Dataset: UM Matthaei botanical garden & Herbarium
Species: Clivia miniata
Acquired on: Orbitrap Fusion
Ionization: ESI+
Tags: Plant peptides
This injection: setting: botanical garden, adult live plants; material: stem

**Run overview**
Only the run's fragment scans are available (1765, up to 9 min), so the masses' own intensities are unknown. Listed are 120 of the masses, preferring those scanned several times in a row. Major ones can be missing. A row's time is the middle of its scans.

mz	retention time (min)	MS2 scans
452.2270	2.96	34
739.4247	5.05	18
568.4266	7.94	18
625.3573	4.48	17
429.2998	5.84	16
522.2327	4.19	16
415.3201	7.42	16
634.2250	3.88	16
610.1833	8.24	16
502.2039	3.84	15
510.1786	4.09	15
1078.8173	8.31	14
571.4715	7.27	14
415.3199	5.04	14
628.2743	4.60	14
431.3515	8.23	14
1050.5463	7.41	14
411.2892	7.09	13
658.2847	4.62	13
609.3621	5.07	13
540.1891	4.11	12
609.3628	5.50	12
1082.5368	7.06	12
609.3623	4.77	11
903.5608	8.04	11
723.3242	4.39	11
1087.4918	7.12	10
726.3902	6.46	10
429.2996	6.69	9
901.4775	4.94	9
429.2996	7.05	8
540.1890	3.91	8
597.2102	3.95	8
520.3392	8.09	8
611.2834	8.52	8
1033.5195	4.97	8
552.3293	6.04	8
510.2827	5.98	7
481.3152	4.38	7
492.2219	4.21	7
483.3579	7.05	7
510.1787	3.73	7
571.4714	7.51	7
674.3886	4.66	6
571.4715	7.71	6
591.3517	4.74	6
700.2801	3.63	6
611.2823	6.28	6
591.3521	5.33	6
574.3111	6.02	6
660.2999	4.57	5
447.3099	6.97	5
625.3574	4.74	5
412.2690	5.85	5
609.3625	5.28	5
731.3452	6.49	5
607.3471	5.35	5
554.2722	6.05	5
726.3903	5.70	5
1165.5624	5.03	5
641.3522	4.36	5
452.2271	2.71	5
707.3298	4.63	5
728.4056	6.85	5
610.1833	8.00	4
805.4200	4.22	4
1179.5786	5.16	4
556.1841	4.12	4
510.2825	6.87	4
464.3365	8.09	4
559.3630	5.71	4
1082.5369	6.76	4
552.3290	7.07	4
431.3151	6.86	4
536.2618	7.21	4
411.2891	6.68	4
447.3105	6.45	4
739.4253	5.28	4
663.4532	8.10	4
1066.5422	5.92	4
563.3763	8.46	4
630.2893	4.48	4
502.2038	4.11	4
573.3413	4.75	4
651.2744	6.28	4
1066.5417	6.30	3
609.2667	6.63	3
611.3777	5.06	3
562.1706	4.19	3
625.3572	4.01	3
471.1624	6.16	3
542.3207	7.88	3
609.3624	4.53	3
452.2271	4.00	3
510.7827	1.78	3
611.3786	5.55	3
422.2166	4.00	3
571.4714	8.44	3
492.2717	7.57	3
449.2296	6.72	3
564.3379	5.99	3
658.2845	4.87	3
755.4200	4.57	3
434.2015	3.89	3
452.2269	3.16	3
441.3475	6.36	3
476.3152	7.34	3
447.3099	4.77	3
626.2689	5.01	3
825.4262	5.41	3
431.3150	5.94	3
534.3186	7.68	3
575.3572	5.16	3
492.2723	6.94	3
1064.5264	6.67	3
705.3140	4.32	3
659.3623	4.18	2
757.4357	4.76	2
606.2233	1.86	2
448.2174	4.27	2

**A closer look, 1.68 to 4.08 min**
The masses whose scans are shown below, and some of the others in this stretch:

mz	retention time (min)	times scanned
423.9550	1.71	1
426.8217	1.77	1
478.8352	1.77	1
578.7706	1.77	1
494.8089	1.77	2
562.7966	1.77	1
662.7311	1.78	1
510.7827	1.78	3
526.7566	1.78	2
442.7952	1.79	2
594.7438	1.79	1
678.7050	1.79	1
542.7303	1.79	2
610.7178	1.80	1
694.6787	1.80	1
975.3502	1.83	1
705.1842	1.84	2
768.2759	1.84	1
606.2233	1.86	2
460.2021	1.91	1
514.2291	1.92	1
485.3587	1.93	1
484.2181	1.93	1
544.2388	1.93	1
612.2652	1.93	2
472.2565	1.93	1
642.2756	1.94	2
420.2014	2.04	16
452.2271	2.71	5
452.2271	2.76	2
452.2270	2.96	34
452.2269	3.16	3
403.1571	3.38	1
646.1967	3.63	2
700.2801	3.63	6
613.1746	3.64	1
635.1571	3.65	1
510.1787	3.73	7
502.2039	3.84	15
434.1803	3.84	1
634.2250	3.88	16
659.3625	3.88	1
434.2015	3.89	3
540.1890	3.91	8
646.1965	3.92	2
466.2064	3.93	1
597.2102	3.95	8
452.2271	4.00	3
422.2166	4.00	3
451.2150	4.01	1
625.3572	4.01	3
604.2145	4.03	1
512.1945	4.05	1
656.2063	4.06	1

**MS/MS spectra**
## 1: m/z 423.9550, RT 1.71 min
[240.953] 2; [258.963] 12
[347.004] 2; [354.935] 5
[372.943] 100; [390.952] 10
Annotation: Likely inorganic or metal-containing ion. Estimated probability 0.80.

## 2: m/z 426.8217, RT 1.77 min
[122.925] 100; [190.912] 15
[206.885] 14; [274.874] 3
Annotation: Likely inorganic or metal-containing ion. Estimated probability 0.80.

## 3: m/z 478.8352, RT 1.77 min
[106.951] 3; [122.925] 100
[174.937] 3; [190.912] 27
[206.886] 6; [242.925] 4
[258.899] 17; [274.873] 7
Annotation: Likely inorganic or metal-containing ion. Estimated probability 0.80.

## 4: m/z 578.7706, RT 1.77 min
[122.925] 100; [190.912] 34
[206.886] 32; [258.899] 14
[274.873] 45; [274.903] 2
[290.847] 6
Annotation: Likely inorganic or metal-containing ion. Estimated probability 0.80.

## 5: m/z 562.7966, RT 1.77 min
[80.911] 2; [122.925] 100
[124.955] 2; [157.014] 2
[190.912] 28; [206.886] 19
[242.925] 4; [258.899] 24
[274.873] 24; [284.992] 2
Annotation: Likely inorganic or metal-containing ion. Estimated probability 0.80.

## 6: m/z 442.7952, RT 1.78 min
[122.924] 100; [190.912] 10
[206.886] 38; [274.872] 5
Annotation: Likely inorganic or metal-containing ion. Estimated probability 0.80.

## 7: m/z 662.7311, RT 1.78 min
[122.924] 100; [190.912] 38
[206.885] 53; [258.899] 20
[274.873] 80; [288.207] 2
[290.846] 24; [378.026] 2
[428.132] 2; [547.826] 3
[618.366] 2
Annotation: Likely inorganic or metal-containing ion. Estimated probability 0.80.

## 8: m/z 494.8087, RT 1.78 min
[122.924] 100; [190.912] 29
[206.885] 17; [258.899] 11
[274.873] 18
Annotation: Likely inorganic or metal-containing ion. Estimated probability 0.80.

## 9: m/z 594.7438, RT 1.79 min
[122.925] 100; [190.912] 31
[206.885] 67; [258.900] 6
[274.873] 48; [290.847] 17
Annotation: Likely inorganic or metal-containing ion. Estimated probability 0.80.

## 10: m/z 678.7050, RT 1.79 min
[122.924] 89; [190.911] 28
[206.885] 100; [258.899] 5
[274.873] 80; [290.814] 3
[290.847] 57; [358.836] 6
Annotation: Likely inorganic or metal-containing ion. Estimated probability 0.80.

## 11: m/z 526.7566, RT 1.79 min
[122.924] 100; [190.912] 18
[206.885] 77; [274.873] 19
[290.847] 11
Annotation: Likely inorganic or metal-containing ion. Estimated probability 0.80.

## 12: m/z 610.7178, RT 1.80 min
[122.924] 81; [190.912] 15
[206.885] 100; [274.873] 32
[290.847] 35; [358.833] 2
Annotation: Likely inorganic or metal-containing ion. Estimated probability 0.80.

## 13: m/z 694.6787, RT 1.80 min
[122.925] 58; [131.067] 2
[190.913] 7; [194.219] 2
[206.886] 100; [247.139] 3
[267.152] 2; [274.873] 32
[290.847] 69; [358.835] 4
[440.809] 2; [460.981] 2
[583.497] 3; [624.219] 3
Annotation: Likely inorganic or metal-containing ion. Estimated probability 0.80.

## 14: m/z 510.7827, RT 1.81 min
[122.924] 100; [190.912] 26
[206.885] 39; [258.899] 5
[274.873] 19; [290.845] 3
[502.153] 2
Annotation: Likely inorganic or metal-containing ion. Estimated probability 0.80.

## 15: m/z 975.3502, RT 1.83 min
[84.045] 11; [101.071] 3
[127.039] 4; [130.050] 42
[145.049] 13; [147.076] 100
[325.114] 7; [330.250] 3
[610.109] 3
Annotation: Low-mass fragments fit 147.076 C5H11N2O3+, 130.050 C5H8NO3+, 84.045 C4H6NO+. No confident formula. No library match.

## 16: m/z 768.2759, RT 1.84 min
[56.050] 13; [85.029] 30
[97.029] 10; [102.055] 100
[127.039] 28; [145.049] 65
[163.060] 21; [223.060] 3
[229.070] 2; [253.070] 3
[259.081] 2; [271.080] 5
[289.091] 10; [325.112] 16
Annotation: Best ion formula, uncertain: C28H50NO23+. Estimated probability 0.83.
Peak assignments: 325.112: C12H21O10+ | 289.091: C12H17O8+ | 163.060: C6H11O5+ | 145.049: C6H9O4+ | 127.039: C6H7O3+ | 102.055: C4H8NO2+ | 97.029: C5H5O2+ | 85.029: C4H5O2+ | 56.050: C3H6N+

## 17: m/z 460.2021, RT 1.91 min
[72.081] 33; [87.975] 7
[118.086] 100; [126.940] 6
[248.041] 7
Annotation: Low-mass fragments fit 118.086 C5H12NO2+, 72.081 C4H10N+. Formula candidates: C17H34NO13+, score 0.67. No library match.

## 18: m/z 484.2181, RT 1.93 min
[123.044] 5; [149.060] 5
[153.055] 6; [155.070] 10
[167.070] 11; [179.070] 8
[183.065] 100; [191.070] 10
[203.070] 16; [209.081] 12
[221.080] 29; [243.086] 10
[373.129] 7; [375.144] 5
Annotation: Best ion formula, uncertain: C23H34NO10+. Estimated probability 0.60.
Peak assignments: 375.144: C20H23O7+ | 373.129: C20H21O7+ | 243.086: C11H15O6+ | 221.080: C12H13O4+ | 209.081: C11H13O4+ | 203.070: C12H11O3+ | 191.070: C11H11O3+ | 183.065: C9H11O4+ | 179.070: C10H11O3+ | 167.070: C9H11O3+ | 155.070: C8H11O3+ | 153.055: C8H9O3+ | 149.060: C9H9O2+ | 123.044: C7H7O2+

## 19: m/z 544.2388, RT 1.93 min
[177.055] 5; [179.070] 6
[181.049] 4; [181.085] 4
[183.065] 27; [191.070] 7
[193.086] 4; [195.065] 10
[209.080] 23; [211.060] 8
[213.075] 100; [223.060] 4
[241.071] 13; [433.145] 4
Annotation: Best ion formula, uncertain: C25H38NO12+. Estimated probability 0.67.
Candidates for C25H34O12 [M+NH4]+, with the chance of each: C=CC1C(OC2OC(CO)C(O)C(O)C2O)OC=C(C(=O)OC2CC3CC(=O)OCC3C2C)C1CC=O 0.05 | COc1cc(C=CC(=O)OC2C(C)OC(OC3C(C)OC(O)C4OC(C)(C)OC34)C(O)C2O)ccc1O 0.05 | none of these 0.90
Peak assignments: 241.071: C11H13O6+ | 213.075: C10H13O5+ | 211.060: C10H11O5+ | 209.080: C11H13O4+ | 195.065: C10H11O4+ | 193.086: C11H13O3+ | 191.070: C11H11O3+ | 183.065: C9H11O4+ | 179.070: C10H11O3+ | 177.055: C10H9O3+

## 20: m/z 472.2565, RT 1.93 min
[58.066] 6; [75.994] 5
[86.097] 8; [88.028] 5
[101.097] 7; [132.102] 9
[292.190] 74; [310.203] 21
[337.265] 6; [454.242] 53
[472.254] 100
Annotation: Ion C23H38NO9+, likely [M+H]+ of C23H37NO9; structure open. Estimated probability 0.74.
Peak assignments: 472.254: C23H38NO9+ (precursor) | 454.242: C23H36NO8+ loss of H2O | 310.203: C17H28NO4+ | 292.190: C17H26NO3+ | 132.102: C6H14NO2+ | 101.097: C6H13O+ | 86.097: C5H12N+ | 58.066: C3H8N+

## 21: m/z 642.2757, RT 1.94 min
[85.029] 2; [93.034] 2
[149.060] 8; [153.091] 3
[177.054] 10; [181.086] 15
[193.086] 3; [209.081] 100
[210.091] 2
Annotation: Ion C30H44NO14+, likely [M+NH4]+ of C30H40O14; structure open. Estimated probability 0.89.
Peak assignments: 209.081: C11H13O4+ | 181.086: C10H13O3+ | 177.054: C10H9O3+ | 149.060: C9H9O2+

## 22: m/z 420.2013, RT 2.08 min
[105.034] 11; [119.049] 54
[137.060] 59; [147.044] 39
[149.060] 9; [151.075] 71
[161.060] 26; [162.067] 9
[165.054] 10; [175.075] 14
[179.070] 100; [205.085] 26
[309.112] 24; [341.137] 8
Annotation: Best ion formula, uncertain: C22H30NO7+. Estimated probability 0.81.
Peak assignments: 341.137: C20H21O5+ | 309.112: C19H17O4+ | 205.085: C12H13O3+ | 179.070: C10H11O3+ | 175.075: C11H11O2+ | 165.054: C9H9O3+ | 161.060: C10H9O2+ | 151.075: C9H11O2+ | 149.060: C9H9O2+ | 147.044: C9H7O2+ | 137.060: C8H9O2+ | 119.049: C8H7O+ | 105.034: C7H5O+

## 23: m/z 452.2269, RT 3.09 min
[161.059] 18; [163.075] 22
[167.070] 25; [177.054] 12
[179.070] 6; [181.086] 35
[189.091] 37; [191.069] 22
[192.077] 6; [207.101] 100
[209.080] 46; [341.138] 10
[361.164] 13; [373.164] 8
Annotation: Ion C23H34NO8+, likely [M+NH4]+ of C23H30O8; structure open. Estimated probability 0.74.
Peak assignments: 373.164: C21H25O6+ | 361.164: C20H25O6+ loss of C3H9NO2 | 341.138: C20H21O5+ | 209.080: C11H13O4+ | 207.101: C12H15O3+ | 189.091: C12H13O2+ | 181.086: C10H13O3+ | 179.070: C10H11O3+ | 167.070: C9H11O3+ | 163.075: C10H11O2+ | 161.059: C10H9O2+

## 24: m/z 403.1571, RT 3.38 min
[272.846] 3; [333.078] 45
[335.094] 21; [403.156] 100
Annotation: Likely C=CC(C)(C)OC1OC(COC2OCC(O)(CO)C2O)C(O)C(O)C1O or a close isomer (C16H28O10, [M+Na]+). Estimated probability 0.71.
Candidates for C16H28O10 [M+Na]+, with the chance of each: C=CC(C)(C)OC1OC(COC2OCC(O)(CO)C2O)C(O)C(O)C1O 0.42 | none of these 0.58
Peak assignments: 403.156: C16H28NaO10+ (precursor) | 335.094: C11H20NaO10+ loss of C5H8 | 333.078: C11H18NaO10+ loss of C5H10

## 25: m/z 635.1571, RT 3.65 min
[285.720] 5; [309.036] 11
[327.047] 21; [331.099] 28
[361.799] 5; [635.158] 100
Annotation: Ion C27H32NaO16+, likely [M+Na]+ of C27H32O16; structure open. Estimated probability 0.72.
Candidates for C27H32O16 [M+Na]+, with the chance of each: CC1OC(OCC2OC(OC3=C(c4ccc(O)c(O)c4)Oc4cc(O)cc(O)c4C3O)C(O)C(O)C2O)C(O)C(O)C1O 0.28 | CC1OC(OCC2OC(Oc3cc(O)c4c(c3)OC(c3ccc(O)c(O)c3)C(O)C4=O)C(O)C(O)C2O)C(O)C(O)C1O 0.04 | CC1OC(OC2C(=O)c3c(O)cc(O)cc3OC2c2ccc(O)c(O)c2)C(O)C(O)C1OC1OC(CO)C(O)C(O)C1O 0.04 | none of these 0.64
Peak assignments: 635.158: C27H32NaO16+ (precursor) | 331.099: C12H20NaO9+ | 327.047: C15H12NaO7+ | 309.036: C15H10NaO6+

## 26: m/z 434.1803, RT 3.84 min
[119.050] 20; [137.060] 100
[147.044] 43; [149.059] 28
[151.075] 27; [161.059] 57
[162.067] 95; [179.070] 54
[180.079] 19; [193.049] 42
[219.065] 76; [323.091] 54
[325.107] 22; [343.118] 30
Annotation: Best ion formula, uncertain: C22H28NO8+. Estimated probability 0.84.
Peak assignments: 343.118: C19H19O6+ loss of C3H9NO2 | 325.107: C19H17O5+ | 323.091: C19H15O5+ | 219.065: C12H11O4+ | 193.049: C10H9O4+ | 180.079: C10H12O3+• | 179.070: C10H11O3+ | 162.067: C10H10O2+• | 161.059: C10H9O2+ | 151.075: C9H11O2+ | 149.059: C9H9O2+ | 147.044: C9H7O2+ | 137.060: C8H9O2+ | 119.050: C8H7O+

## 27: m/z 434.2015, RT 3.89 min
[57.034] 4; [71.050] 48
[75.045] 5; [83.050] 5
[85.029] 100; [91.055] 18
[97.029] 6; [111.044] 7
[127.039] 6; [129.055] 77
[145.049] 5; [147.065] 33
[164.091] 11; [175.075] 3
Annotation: Ion C19H32NO10+, likely [M+NH4]+ of C19H28O10; structure open. Estimated probability 1.00. Class: Organooxygen compounds.
Candidates for C19H28O10 [M+NH4]+, with the chance of each: hydrangeifolin I, CC1OC(OCC2OC(OCc3ccccc3)C(O)C(O)C2O)C(O)C(O)C1O 0.15 | CC1OC(OC2C(OCc3ccccc3)OC(CO)C(O)C2O)C(O)C(O)C1O 0.12 | none of these 0.73
Peak assignments: 164.091: C6H14NO4+ | 147.065: C6H11O4+ | 145.049: C6H9O4+ | 129.055: C6H9O3+ | 127.039: C6H7O3+ | 111.044: C6H7O2+ | 97.029: C5H5O2+ | 91.055: C7H7+ | 85.029: C4H5O2+ | 83.050: C5H7O+ | 75.045: C3H7O2+ | 71.050: C4H7O+ | 57.034: C3H5O+

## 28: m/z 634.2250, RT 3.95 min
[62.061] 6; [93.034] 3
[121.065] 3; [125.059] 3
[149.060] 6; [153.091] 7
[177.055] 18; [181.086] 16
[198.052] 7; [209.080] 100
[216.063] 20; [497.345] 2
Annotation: Best ion formula, uncertain: C27H38NO16+. The selected precursor is its M+2 isotope peak. Estimated probability 0.56.

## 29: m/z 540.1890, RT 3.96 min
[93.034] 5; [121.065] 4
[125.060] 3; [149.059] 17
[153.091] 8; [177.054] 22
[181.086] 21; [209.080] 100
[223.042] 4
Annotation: Formula candidates: C28H30NO10+, score 0.13. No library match.

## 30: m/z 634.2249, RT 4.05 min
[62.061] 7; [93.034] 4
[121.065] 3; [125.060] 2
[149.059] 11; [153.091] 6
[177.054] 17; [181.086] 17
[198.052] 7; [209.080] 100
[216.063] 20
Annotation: Low-mass fragments fit 62.061 C2H8NO+. Formula candidates: C27H41NO14P+, score 0.15. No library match.

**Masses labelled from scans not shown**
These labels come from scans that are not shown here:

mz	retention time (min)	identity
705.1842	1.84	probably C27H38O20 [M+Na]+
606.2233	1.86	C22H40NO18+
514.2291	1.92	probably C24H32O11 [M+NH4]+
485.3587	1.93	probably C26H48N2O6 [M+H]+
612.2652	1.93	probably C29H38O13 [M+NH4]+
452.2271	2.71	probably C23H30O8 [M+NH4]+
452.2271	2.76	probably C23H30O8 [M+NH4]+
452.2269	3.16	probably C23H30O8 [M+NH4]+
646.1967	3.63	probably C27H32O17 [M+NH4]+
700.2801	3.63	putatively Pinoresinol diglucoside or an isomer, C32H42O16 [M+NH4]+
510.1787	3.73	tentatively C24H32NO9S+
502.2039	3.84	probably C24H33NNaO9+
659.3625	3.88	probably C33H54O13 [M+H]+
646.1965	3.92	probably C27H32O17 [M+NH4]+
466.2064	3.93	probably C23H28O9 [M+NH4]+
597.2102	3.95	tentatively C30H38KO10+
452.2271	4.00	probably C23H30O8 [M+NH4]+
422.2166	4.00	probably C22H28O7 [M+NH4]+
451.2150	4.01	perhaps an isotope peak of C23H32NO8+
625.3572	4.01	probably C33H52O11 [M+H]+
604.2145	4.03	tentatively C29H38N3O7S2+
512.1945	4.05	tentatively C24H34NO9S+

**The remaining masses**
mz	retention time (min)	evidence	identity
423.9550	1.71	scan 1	probably an inorganic or metal-containing ion
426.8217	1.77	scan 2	probably an inorganic or metal-containing ion
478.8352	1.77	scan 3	probably an inorganic or metal-containing ion
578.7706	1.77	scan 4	probably an inorganic or metal-containing ion
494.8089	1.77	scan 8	probably an inorganic or metal-containing ion
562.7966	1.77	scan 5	probably an inorganic or metal-containing ion
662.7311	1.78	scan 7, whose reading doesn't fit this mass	unassigned
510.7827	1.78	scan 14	probably an inorganic or metal-containing ion
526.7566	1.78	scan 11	probably an inorganic or metal-containing ion
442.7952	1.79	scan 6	probably an inorganic or metal-containing ion
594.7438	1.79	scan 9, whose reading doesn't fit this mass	unassigned
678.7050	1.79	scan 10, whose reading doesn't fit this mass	unassigned
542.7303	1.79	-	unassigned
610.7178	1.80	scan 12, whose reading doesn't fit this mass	unassigned
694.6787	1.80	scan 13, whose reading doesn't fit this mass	unassigned
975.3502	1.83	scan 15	unassigned
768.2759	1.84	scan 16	tentatively C28H50NO23+
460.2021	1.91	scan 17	unassigned
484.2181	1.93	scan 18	tentatively C23H34NO10+
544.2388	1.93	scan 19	tentatively C25H38NO12+
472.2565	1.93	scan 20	probably C23H37NO9 [M+H]+
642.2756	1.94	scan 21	probably C30H40O14 [M+NH4]+
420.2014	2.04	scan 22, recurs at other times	tentatively C22H30NO7+ (perhaps background, or a peak's tail)
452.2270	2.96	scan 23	probably C23H30O8 [M+NH4]+
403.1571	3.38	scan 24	likely C=CC(C)(C)OC1OC(COC2OCC(O)(CO)C2O)C(O)C(O)C1O or an isomer, C16H28O10 [M+Na]+
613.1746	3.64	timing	probably [M+H]+ of the molecule that gives 635.1571 (C27H32O16)
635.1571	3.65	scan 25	probably C27H32O16 [M+Na]+
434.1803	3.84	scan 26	tentatively C22H28NO8+
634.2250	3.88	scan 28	perhaps an isotope peak of C27H38NO16+
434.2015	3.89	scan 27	probably C19H28O10 [M+NH4]+
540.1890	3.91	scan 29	unassigned
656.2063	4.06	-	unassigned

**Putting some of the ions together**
- At 3.65 min, 2 masses probably come from one molecule, C27H32O16: 635.1571 [M+Na]+ and 613.1746 [M+H]+.